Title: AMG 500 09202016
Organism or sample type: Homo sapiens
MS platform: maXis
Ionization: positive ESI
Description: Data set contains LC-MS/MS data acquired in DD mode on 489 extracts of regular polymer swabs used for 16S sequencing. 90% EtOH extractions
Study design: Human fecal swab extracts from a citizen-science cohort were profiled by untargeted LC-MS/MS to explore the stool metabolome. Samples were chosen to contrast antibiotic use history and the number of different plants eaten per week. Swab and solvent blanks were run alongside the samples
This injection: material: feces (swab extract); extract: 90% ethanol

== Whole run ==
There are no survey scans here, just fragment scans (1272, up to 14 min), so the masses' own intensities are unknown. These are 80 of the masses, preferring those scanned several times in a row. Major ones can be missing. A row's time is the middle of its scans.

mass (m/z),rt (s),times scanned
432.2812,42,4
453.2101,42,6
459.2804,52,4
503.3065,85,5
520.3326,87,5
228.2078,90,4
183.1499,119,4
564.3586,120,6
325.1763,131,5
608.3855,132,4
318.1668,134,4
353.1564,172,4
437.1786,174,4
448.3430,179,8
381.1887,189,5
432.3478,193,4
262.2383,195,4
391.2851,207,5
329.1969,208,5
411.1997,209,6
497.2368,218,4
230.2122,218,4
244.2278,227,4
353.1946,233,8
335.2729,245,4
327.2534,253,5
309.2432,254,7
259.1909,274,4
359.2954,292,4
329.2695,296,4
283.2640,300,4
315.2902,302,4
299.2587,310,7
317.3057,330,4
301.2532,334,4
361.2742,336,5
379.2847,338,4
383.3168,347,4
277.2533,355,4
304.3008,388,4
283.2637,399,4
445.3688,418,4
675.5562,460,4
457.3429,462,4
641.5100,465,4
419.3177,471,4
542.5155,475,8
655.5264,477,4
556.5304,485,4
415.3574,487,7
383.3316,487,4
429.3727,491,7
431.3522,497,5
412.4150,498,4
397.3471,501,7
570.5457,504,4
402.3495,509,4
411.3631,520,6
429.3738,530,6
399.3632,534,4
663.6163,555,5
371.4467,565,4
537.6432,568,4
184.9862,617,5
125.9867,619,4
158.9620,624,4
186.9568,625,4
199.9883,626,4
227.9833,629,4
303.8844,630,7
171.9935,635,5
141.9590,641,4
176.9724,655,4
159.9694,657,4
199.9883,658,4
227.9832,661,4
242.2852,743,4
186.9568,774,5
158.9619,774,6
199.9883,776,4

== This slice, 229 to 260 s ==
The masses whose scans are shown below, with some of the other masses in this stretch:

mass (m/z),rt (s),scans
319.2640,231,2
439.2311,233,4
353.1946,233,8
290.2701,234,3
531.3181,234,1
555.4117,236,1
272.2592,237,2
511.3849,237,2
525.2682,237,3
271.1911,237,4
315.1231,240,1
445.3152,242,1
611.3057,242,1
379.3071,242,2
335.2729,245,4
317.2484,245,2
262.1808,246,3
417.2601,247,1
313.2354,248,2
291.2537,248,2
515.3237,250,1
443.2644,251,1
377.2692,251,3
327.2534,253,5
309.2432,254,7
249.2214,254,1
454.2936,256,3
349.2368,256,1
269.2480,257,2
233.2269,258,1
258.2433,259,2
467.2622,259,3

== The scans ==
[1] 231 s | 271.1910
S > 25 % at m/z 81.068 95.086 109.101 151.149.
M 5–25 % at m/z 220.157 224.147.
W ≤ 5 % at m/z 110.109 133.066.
Fragment formulas: 151.149 C11H19+, 109.101 C8H13+, 95.086 C7H11+. C15H27O4+; most likely C15H26O4 as [M+H]+. No structure assigned.

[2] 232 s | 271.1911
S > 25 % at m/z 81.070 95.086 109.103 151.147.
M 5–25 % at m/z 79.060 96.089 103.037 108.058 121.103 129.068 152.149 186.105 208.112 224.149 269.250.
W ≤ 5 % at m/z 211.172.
Tentative composition C15H27O4+. This scan alone may not settle the call.

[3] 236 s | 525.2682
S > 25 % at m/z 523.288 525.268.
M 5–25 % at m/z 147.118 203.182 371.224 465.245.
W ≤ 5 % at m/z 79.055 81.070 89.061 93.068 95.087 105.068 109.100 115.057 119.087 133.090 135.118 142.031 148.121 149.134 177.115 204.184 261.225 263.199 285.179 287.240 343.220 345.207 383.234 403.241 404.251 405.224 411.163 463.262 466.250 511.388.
Neutral losses: C6H12O6 to 345.207. Tentative composition C25H42NaO10+. This scan alone may not settle the call.

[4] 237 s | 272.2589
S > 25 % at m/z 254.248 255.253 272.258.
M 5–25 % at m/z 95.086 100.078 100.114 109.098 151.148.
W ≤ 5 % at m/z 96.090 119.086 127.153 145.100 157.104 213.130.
Neutral losses: H2O to 254.248. The ion is C16H34NO2+. This scan alone may not settle the call.

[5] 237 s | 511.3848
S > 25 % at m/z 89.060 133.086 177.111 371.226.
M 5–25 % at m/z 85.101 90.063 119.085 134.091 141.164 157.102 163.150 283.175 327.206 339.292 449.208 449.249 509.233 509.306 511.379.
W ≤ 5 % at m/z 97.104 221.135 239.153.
Assigned ions: 133.086 C6H13O3+, 89.060 C4H9O2+. C26H55O9+; most likely C26H54O9 as [M+H]+. No structure assigned.

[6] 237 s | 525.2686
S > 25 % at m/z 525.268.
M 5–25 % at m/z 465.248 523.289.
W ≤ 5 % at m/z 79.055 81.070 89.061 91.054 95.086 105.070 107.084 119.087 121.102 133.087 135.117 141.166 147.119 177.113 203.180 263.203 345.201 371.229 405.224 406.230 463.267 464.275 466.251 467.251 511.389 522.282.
Neutral losses: C2H4O2 to 465.248. Tentative composition C25H42NaO10+. This scan alone may not settle the call.

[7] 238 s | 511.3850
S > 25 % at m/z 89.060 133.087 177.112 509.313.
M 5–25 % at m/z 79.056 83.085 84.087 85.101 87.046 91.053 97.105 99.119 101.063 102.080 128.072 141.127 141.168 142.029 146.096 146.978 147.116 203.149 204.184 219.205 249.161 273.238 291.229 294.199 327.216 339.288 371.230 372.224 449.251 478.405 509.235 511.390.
[M+H]+ of C26H54O9; a weak lead is CCCCCCCCCCOCCOCCOCCOCCOCCOCCOCCOCCO or something close to it. This scan alone may not settle the call.

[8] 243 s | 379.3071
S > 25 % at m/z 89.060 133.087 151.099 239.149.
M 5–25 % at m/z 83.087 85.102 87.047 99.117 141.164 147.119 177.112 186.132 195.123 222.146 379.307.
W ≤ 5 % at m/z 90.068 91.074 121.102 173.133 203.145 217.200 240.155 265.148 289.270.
Fragment formulas: 239.149 C10H23O6+, 177.112 C8H17O4+, 133.087 C6H13O3+, 99.117 C7H15+, 89.060 C4H9O2+, 85.102 C6H13+. C20H43O6+; most likely C20H42O6 as [M+H]+. No structure assigned. Likely class: Organooxygen compounds.

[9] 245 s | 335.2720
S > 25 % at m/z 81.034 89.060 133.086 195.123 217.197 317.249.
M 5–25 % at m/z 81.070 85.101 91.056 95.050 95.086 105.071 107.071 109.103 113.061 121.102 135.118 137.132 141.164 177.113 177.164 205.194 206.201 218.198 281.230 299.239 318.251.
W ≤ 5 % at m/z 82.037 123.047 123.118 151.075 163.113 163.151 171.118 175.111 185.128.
Fragments with one fitting formula: 135.118 C10H15+, 95.086 C7H11+, 95.050 C6H7O+, 89.060 C4H9O2+, 81.034 C5H5O+. Formula: undetermined. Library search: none.

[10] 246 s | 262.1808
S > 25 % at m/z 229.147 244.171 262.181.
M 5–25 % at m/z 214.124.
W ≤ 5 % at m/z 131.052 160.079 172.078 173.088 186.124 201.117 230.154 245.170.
C16H24NO2+; most likely C16H23NO2 as [M+H]+. No structure assigned.

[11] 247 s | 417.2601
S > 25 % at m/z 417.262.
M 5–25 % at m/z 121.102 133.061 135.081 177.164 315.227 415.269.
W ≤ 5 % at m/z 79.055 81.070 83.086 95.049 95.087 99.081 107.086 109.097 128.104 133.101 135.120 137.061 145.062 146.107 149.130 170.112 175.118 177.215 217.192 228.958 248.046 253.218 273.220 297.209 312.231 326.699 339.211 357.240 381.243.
Neutral losses: C2H4O2 to 357.240. Fragments with one fitting formula: 121.102 C9H13+, 107.086 C8H11+, 83.086 C6H11+, 81.070 C6H9+, 79.055 C6H7+. Formula: undetermined. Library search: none.

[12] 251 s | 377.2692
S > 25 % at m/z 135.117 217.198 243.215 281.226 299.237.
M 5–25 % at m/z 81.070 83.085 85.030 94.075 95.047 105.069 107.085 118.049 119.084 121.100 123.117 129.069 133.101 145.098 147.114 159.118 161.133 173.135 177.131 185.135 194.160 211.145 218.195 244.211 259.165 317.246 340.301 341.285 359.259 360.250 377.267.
Neutral losses: H2O to 359.259. The ion is C23H37O4+.

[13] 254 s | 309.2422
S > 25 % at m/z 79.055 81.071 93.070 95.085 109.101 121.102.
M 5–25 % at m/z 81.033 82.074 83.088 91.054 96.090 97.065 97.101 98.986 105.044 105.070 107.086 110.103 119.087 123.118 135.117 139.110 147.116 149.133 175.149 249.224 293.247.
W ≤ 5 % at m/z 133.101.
Assigned ions: 121.102 C9H13+, 109.101 C8H13+, 95.085 C7H11+, 93.070 C7H9+, 81.071 C6H9+, 79.055 C6H7+. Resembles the [M+H-H2O]+ spectrum of Avocadene 2-acetate (C=CCCCCCCCCCCCC(O)CC(CO)OC(C)=O, m/z 311.2581); the precursor differs by -H2. That gives C19H33O3+. The scaffold is a hypothesis.

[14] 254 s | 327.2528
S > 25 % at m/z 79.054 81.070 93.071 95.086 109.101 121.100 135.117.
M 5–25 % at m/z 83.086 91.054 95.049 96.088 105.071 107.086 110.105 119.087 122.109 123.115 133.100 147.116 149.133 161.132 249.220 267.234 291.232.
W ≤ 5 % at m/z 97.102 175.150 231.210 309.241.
C19H35O4+; most likely C19H34O4 as [M+H]+. No structure assigned. Likely class: Fatty Acyls.

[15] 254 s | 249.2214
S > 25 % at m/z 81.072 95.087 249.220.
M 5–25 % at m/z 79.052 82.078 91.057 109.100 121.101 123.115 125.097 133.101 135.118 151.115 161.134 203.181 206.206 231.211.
Neutral losses: H2O to 231.211, C2H6O to 203.181. Fragments with one fitting formula: 135.118 C10H15+, 125.097 C8H13O+, 121.101 C9H13+, 95.087 C7H11+. Formula: undetermined. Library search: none.

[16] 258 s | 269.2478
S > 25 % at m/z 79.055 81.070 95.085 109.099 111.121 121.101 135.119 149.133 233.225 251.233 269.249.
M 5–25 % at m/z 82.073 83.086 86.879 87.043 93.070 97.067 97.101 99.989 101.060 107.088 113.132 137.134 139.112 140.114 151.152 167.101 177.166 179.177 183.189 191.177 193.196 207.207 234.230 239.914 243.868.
The ion is C17H33O2+. This scan alone may not settle the call.

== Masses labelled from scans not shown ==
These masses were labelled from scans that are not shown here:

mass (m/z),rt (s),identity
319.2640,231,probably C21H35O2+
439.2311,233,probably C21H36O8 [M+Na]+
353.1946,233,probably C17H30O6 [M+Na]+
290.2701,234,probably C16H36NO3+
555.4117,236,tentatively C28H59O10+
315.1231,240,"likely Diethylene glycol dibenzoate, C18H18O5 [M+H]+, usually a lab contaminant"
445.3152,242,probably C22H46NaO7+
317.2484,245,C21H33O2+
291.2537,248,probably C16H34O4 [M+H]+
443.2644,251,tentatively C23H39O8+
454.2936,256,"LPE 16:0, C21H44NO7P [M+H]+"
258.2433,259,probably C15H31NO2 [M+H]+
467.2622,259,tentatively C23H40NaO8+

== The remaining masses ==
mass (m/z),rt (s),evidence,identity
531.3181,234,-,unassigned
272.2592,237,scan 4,probably C16H34NO2+
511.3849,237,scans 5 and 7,"tentatively CCCCCCCCCCOCCOCCOCCOCCOCCOCCOCCOCCO or an isomer, C26H54O9 [M+H]+, usually a lab contaminant"
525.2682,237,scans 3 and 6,tentatively C25H42NaO10+
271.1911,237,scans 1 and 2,probably C15H26O4 [M+H]+
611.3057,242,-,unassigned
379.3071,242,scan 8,probably C20H42O6 [M+H]+
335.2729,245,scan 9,unassigned
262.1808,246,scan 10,probably C16H23NO2 [M+H]+
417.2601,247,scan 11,unassigned
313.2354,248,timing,probably [M+Na]+ of the molecule that gives 291.2537 (C16H34O4)
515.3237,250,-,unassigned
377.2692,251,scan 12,probably C23H37O4+
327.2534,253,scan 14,probably C19H34O4 [M+H]+
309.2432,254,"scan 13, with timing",probably [M+H-H2O]+ of the molecule that gives 327.2534 (C19H34O4)
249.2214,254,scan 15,unassigned
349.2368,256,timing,probably [M+Na]+ of the molecule that gives 327.2534 (C19H34O4)
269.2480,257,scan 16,probably C17H33O2+
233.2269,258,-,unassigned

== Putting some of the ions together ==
- At 248 s, 2 masses probably come from one molecule, C16H34O4: 291.2537 [M+H]+ and 313.2354 [M+Na]+.
- At 253 s, 3 masses probably come from one molecule, C19H34O4: 327.2534 [M+H]+, 349.2368 [M+Na]+ and 309.2432 [M+H-H2O]+.